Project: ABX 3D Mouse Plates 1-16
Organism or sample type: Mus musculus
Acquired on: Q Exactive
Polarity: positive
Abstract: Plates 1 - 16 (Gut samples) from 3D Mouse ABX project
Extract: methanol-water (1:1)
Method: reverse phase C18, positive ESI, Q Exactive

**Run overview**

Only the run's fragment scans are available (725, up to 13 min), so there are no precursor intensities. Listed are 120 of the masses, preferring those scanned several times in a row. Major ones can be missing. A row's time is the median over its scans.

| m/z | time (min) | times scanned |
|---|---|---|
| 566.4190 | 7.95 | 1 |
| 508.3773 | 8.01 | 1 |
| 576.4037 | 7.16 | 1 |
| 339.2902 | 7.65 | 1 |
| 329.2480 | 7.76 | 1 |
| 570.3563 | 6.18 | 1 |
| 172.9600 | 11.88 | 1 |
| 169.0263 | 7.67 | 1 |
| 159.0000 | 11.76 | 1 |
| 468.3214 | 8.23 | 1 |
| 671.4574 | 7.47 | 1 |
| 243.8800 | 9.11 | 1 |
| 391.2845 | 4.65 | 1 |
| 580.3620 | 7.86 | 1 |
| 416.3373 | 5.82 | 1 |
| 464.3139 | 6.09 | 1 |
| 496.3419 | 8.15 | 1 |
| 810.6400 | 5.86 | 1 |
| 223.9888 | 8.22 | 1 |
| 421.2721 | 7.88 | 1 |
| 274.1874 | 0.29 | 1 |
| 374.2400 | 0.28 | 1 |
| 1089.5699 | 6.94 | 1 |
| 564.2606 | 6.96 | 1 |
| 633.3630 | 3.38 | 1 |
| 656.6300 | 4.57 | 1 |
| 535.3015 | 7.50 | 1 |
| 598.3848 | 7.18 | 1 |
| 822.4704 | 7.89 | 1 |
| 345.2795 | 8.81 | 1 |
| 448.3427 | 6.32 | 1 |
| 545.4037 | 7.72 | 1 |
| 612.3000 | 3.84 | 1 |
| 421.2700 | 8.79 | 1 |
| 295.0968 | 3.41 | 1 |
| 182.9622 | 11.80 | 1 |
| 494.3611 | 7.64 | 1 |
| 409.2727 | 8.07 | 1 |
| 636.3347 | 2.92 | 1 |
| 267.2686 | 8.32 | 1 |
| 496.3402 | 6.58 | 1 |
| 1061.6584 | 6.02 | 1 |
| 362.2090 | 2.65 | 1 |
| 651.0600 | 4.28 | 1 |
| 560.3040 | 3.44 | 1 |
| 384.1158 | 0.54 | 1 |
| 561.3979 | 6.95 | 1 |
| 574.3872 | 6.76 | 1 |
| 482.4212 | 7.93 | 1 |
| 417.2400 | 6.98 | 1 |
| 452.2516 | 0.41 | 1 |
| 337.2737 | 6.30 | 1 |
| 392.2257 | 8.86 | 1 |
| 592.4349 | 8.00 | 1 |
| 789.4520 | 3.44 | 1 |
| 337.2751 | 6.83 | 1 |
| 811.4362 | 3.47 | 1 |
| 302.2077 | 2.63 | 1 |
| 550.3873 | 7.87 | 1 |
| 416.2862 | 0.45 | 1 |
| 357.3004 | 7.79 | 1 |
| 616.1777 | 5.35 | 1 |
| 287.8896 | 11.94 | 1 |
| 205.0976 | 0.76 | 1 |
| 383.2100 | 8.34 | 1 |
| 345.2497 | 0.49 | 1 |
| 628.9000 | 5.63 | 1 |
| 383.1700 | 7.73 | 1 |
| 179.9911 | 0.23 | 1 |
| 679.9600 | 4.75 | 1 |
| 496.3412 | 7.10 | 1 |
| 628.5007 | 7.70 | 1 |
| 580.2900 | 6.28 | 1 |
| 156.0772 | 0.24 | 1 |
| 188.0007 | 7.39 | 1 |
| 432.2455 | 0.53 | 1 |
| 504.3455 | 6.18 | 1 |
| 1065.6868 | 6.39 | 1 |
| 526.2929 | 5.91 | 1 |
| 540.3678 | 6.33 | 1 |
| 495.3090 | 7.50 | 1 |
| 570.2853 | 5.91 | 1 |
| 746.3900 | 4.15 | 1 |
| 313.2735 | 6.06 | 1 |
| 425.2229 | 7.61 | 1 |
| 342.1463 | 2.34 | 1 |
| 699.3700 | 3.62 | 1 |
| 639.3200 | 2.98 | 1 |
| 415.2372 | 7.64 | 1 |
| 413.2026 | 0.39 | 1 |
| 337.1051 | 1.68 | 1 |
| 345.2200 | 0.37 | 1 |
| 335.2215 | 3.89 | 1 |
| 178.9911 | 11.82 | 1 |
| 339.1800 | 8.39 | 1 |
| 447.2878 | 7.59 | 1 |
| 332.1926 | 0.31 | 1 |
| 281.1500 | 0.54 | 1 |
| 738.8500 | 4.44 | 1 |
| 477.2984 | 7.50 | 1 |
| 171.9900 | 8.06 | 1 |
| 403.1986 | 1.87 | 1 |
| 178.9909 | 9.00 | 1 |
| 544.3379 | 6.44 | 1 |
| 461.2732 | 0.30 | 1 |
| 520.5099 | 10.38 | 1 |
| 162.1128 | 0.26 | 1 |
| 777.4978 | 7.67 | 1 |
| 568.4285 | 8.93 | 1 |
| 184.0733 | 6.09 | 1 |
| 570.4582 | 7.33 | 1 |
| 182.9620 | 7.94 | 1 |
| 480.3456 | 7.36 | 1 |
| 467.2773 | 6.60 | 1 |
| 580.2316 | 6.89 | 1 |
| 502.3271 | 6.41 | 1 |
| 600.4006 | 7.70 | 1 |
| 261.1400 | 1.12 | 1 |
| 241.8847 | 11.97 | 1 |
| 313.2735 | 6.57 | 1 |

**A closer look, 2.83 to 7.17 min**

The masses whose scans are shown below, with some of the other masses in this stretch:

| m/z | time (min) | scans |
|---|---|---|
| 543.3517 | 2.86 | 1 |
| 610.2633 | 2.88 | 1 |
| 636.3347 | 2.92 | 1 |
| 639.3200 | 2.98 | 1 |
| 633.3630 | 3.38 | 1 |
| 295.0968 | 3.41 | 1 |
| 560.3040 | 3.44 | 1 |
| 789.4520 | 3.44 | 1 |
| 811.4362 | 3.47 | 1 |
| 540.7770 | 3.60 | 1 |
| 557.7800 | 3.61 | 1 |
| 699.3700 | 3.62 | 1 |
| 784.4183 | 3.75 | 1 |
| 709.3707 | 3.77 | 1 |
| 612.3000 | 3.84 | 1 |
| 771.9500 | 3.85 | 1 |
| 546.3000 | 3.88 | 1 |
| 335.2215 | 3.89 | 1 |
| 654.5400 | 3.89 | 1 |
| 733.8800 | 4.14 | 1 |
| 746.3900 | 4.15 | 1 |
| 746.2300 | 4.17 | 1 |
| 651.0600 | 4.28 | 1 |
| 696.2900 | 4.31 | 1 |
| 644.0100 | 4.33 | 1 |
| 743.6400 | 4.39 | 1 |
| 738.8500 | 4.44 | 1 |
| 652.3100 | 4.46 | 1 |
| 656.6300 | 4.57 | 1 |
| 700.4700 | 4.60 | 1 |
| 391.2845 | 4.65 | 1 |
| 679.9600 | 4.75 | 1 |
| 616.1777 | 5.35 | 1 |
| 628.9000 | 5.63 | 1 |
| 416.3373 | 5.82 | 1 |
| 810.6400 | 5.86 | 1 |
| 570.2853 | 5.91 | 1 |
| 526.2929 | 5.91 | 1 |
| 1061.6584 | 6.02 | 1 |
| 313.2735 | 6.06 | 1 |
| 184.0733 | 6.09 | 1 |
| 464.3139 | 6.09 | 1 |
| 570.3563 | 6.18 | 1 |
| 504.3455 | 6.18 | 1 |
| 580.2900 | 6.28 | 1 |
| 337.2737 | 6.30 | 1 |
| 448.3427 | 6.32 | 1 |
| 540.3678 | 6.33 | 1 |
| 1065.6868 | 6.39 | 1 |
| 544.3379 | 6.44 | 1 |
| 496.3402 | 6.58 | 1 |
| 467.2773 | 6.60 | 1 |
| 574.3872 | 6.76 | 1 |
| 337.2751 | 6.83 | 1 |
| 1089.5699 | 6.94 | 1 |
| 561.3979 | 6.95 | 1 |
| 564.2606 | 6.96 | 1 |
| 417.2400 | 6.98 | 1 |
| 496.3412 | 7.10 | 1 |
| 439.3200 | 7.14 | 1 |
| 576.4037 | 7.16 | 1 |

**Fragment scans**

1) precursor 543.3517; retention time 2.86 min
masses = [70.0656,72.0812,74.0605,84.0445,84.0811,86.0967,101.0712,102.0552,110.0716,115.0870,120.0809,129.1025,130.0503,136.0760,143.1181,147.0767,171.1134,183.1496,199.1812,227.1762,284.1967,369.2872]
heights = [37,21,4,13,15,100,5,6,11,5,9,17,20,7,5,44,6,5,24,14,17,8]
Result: C25H47N6O7+; most likely C25H46N6O7 as [M+H]+. No structure assigned.

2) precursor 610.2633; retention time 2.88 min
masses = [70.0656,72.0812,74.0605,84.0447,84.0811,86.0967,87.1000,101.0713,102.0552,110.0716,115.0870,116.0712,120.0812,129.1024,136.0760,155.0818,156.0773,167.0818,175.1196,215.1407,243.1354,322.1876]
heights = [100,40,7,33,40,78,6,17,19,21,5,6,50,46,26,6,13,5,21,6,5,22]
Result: C26H40N7O8S+; most likely C26H39N7O8S as [M+H]+. No structure assigned.
Ranked candidates for C26H39N7O8S [M+H]+:
- 0.23 CSCCC(NC(C)=O)C(=O)NC(CC(=O)O)C(=O)NC(Cc1ccccc1)C(=O)NC(CCCNC(=N)N)C(=O)O (in silico)
- 0.77 not listed

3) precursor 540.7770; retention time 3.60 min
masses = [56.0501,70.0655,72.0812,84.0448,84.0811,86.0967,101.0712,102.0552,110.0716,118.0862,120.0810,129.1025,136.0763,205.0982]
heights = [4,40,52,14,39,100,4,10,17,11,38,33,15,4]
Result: Low-mass fragments fit 120.0810 C8H10N+, 86.0967 C5H12N+, 84.0811 C5H10N+, 72.0812 C4H10N+, 70.0655 C4H8N+. Commonly read as 120.0810 (phenylalanine immonium), 86.0967 (leucine or isoleucine immonium), 84.0811 (lysine or pipecolate immonium), though other structures fit.

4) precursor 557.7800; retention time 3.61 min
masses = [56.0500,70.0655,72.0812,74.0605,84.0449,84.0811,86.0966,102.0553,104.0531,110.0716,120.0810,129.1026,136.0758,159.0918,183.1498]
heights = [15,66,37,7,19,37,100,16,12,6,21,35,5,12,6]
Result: Low-mass fragments fit 129.1026 C6H13N2O+, 86.0966 C5H12N+, 84.0811 C5H10N+, 72.0812 C4H10N+, 70.0655 C4H8N+. Commonly read as 86.0966 (leucine or isoleucine immonium), 84.0811 (lysine or pipecolate immonium), 70.0655 (proline immonium), though other structures fit.

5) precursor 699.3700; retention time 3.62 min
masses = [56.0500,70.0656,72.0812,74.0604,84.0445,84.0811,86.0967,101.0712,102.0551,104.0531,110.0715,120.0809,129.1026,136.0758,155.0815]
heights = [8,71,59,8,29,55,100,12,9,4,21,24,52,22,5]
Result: C33H52N6NaO9+; most likely C33H52N6O9 as [M+Na]+. No structure assigned. Another ion of the same compound would help confirm this.

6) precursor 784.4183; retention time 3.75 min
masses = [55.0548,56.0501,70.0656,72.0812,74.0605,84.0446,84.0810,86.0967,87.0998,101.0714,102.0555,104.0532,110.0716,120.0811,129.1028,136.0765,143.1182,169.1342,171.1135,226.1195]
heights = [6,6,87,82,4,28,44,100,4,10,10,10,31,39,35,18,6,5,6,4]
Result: Low-mass fragments fit 120.0811 C8H10N+, 86.0967 C5H12N+, 84.0810 C5H10N+, 72.0812 C4H10N+, 70.0656 C4H8N+. Commonly read as 120.0811 (phenylalanine immonium), 86.0967 (leucine or isoleucine immonium), 84.0810 (lysine or pipecolate immonium), though other structures fit.

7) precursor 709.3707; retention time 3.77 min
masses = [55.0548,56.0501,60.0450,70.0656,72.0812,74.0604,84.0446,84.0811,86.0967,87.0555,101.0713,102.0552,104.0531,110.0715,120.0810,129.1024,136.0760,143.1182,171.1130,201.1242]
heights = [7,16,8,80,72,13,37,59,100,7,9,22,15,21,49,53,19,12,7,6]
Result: Low-mass fragments fit 129.1024 C6H13N2O+, 86.0967 C5H12N+, 84.0811 C5H10N+, 72.0812 C4H10N+, 70.0656 C4H8N+. Commonly read as 86.0967 (leucine or isoleucine immonium), 84.0811 (lysine or pipecolate immonium), 70.0656 (proline immonium), though other structures fit. Tentative formulas, best first: C39H53N2O10+, score 0.11.

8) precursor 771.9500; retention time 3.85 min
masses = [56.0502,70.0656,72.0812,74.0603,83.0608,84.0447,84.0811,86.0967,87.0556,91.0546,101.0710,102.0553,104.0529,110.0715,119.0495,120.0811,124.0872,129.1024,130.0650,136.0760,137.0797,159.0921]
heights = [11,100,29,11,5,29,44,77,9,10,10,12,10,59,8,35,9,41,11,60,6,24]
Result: Low-mass fragments fit 136.0760 C8H10NO+, 110.0715 C5H8N3+, 86.0967 C5H12N+, 84.0811 C5H10N+, 70.0656 C4H8N+. Commonly read as 136.0760 (tyrosine immonium), 110.0715 (histidine immonium), 86.0967 (leucine or isoleucine immonium), though other structures fit.

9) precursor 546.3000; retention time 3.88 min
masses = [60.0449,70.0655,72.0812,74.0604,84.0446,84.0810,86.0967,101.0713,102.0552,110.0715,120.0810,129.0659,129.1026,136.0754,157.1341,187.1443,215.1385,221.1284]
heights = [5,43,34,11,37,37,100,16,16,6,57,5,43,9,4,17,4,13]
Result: Low-mass fragments fit 129.1026 C6H13N2O+, 120.0810 C8H10N+, 86.0967 C5H12N+, 84.0810 C5H10N+, 70.0655 C4H8N+. Commonly read as 120.0810 (phenylalanine immonium), 86.0967 (leucine or isoleucine immonium), 84.0810 (lysine or pipecolate immonium), though other structures fit. Tentative formulas, best first: C29H44N3O5S+, score 0.15.

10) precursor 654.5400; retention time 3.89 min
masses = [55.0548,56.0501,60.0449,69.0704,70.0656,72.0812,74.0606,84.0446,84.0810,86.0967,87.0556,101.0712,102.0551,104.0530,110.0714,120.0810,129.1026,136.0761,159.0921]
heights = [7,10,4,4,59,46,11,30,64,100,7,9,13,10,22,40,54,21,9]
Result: Low-mass fragments fit 129.1026 C6H13N2O+, 86.0967 C5H12N+, 84.0810 C5H10N+, 72.0812 C4H10N+, 70.0656 C4H8N+. Commonly read as 86.0967 (leucine or isoleucine immonium), 84.0810 (lysine or pipecolate immonium), 70.0656 (proline immonium), though other structures fit.

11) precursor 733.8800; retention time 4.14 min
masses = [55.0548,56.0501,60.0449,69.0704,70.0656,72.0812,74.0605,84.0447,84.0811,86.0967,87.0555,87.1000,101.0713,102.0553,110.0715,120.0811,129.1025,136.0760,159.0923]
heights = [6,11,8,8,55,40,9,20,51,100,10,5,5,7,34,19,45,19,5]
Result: Low-mass fragments fit 129.1025 C6H13N2O+, 86.0967 C5H12N+, 84.0811 C5H10N+, 72.0812 C4H10N+, 70.0656 C4H8N+. Commonly read as 86.0967 (leucine or isoleucine immonium), 84.0811 (lysine or pipecolate immonium), 70.0656 (proline immonium), though other structures fit.

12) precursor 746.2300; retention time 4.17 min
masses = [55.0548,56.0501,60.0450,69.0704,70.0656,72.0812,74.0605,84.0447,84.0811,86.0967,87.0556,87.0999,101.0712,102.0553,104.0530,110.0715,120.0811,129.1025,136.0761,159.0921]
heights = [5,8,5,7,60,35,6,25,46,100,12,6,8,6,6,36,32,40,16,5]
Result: Low-mass fragments fit 129.1025 C6H13N2O+, 110.0715 C5H8N3+, 86.0967 C5H12N+, 84.0811 C5H10N+, 70.0656 C4H8N+. Commonly read as 110.0715 (histidine immonium), 86.0967 (leucine or isoleucine immonium), 84.0811 (lysine or pipecolate immonium), though other structures fit.

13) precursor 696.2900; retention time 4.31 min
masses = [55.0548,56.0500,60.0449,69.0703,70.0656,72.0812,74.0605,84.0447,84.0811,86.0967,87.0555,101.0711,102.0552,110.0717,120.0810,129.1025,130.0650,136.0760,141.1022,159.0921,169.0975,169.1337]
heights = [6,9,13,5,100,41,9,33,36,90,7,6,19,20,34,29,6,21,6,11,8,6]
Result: Best ion formula, uncertain: C35H46N5O6S2+.

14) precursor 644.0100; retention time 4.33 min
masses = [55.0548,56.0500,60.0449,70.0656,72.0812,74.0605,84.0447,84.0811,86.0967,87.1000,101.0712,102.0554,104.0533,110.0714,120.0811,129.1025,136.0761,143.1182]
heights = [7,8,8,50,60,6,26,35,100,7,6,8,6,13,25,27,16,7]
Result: Low-mass fragments fit 129.1025 C6H13N2O+, 86.0967 C5H12N+, 84.0811 C5H10N+, 72.0812 C4H10N+, 70.0656 C4H8N+. Commonly read as 86.0967 (leucine or isoleucine immonium), 84.0811 (lysine or pipecolate immonium), 70.0656 (proline immonium), though other structures fit.

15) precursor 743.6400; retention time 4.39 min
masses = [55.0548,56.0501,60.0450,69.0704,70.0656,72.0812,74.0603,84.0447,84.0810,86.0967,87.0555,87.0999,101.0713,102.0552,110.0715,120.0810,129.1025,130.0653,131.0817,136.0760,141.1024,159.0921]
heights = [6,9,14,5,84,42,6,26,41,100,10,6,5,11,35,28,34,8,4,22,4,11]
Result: Low-mass fragments fit 110.0715 C5H8N3+, 86.0967 C5H12N+, 84.0810 C5H10N+, 72.0812 C4H10N+, 70.0656 C4H8N+. Commonly read as 110.0715 (histidine immonium), 86.0967 (leucine or isoleucine immonium), 84.0810 (lysine or pipecolate immonium), though other structures fit.

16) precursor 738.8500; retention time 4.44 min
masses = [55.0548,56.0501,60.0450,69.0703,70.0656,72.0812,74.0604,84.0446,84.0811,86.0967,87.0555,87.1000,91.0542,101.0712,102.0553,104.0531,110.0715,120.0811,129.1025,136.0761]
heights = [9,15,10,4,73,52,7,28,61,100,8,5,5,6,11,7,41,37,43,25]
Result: Low-mass fragments fit 129.1025 C6H13N2O+, 86.0967 C5H12N+, 84.0811 C5H10N+, 72.0812 C4H10N+, 70.0656 C4H8N+. Commonly read as 86.0967 (leucine or isoleucine immonium), 84.0811 (lysine or pipecolate immonium), 70.0656 (proline immonium), though other structures fit.

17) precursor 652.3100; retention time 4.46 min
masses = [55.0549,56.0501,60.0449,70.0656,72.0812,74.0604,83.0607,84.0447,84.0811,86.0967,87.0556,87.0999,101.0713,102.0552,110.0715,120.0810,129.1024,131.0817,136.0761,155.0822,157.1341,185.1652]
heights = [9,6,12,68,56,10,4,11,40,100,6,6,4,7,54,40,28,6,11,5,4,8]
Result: Low-mass fragments fit 110.0715 C5H8N3+, 86.0967 C5H12N+, 84.0811 C5H10N+, 72.0812 C4H10N+, 70.0656 C4H8N+. Commonly read as 110.0715 (histidine immonium), 86.0967 (leucine or isoleucine immonium), 84.0811 (lysine or pipecolate immonium), though other structures fit.

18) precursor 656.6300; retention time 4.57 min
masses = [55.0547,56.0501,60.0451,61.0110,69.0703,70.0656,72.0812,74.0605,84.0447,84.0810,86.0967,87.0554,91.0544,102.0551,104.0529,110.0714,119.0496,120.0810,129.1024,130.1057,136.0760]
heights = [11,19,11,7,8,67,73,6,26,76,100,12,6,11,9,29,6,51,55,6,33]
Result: Low-mass fragments fit 129.1024 C6H13N2O+, 86.0967 C5H12N+, 84.0810 C5H10N+, 72.0812 C4H10N+, 70.0656 C4H8N+. Commonly read as 86.0967 (leucine or isoleucine immonium), 84.0810 (lysine or pipecolate immonium), 70.0656 (proline immonium), though other structures fit.

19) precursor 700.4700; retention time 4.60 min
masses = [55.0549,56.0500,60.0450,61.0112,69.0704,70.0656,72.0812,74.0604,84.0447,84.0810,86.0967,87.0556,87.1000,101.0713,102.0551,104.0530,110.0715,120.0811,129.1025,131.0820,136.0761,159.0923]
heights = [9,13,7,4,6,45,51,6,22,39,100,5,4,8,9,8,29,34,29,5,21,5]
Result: Low-mass fragments fit 120.0811 C8H10N+, 86.0967 C5H12N+, 84.0810 C5H10N+, 72.0812 C4H10N+, 70.0656 C4H8N+. Commonly read as 120.0811 (phenylalanine immonium), 86.0967 (leucine or isoleucine immonium), 84.0810 (lysine or pipecolate immonium), though other structures fit. Tentative formulas, best first: C43H62N3O5+, score 0.15.

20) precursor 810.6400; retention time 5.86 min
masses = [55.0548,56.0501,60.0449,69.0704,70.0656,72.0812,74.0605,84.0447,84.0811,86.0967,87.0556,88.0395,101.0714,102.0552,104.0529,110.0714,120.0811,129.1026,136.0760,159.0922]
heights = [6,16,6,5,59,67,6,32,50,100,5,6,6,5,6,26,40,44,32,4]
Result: Low-mass fragments fit 129.1026 C6H13N2O+, 86.0967 C5H12N+, 84.0811 C5H10N+, 72.0812 C4H10N+, 70.0656 C4H8N+. Commonly read as 86.0967 (leucine or isoleucine immonium), 84.0811 (lysine or pipecolate immonium), 70.0656 (proline immonium), though other structures fit.

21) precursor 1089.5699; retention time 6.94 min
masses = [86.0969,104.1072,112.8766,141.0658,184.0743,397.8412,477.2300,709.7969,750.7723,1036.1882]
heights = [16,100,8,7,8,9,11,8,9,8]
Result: Low-mass fragments fit 141.0658 C6H9N2O2+, 104.1072 C5H14NO+, 86.0969 C5H12N+. Commonly read as 104.1072 (choline), though other structures fit.

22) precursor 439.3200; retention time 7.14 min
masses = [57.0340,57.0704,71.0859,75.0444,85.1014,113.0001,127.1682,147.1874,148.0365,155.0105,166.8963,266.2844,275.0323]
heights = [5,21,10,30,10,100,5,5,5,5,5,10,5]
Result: C22H48O6P+; most likely C22H47O6P as [M+H]+. No structure assigned.
Ranked candidates for C22H47O6P [M+H]+:
- 0.59 mLPA(O-18:0), CCCCCCCCCCCCCCCCCCOCC(O)COP(=O)(O)OC
- 0.41 not listed

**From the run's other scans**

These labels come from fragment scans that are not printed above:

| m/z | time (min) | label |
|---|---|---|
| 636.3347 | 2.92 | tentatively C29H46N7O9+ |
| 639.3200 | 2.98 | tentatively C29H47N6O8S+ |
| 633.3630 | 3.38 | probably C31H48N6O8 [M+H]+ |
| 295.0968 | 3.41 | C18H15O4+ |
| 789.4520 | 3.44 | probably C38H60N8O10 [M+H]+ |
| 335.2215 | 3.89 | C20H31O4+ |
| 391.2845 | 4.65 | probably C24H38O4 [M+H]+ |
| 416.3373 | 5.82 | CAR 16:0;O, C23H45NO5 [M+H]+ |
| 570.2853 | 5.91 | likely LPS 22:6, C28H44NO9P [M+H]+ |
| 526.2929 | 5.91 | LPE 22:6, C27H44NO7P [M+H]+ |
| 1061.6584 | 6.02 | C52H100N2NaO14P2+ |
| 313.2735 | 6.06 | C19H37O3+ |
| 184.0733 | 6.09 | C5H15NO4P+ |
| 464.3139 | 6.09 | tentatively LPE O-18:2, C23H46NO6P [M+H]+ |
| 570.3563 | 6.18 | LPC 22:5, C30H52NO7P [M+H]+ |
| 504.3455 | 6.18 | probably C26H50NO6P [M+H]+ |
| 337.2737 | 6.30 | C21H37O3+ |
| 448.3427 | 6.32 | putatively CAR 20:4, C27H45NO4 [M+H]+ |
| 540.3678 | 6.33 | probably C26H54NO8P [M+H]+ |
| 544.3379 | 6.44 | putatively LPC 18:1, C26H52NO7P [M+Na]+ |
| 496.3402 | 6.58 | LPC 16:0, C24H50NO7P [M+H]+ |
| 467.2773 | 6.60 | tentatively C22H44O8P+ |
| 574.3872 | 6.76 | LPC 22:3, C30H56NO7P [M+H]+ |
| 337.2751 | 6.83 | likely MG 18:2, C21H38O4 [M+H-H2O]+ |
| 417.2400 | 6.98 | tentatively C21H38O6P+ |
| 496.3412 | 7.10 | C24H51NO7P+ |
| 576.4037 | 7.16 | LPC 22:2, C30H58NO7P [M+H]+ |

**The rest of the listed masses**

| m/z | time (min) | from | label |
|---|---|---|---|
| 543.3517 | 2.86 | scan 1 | probably C25H46N6O7 [M+H]+ |
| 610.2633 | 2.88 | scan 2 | probably C26H39N7O8S [M+H]+ |
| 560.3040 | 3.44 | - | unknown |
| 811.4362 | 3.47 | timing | probably [M+Na]+ of the molecule that gives 789.4520 (C38H60N8O10) |
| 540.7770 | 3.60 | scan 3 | unknown |
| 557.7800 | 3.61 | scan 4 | unknown |
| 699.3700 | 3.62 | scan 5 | probably C33H52N6O9 [M+Na]+ |
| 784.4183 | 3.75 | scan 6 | unknown |
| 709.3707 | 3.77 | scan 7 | unknown |
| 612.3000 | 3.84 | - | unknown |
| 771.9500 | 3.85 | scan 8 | unknown |
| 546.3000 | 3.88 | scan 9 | unknown |
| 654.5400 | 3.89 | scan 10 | unknown |
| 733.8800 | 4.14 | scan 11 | unknown |
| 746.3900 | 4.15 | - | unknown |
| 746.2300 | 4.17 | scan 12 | unknown |
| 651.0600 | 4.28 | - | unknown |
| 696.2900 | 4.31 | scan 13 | tentatively C35H46N5O6S2+ |
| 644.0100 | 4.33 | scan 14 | unknown |
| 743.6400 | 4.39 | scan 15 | unknown |
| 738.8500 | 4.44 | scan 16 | unknown |
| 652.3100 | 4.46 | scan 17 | unknown |
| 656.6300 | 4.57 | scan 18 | unknown |
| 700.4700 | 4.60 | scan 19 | unknown |
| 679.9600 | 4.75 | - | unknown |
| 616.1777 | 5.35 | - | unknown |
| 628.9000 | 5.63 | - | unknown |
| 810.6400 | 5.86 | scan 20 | unknown |
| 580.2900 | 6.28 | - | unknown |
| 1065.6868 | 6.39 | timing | probably [2M+Na]+ of the molecule that gives 544.3379 (putatively LPC 18:1) |
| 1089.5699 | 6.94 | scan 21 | unknown |
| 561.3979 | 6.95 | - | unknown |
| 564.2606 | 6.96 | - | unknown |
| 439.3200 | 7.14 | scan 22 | probably C22H47O6P [M+H]+ |

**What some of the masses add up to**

- At 3.44 min, 2 masses probably come from one molecule, C38H60N8O10: 789.4520 [M+H]+ and 811.4362 [M+Na]+.
- At 6.44 min, 2 masses probably come from one molecule, putatively LPC 18:1 (C26H52NO7P): 544.3379 [M+Na]+ and 1065.6868 [2M+Na]+.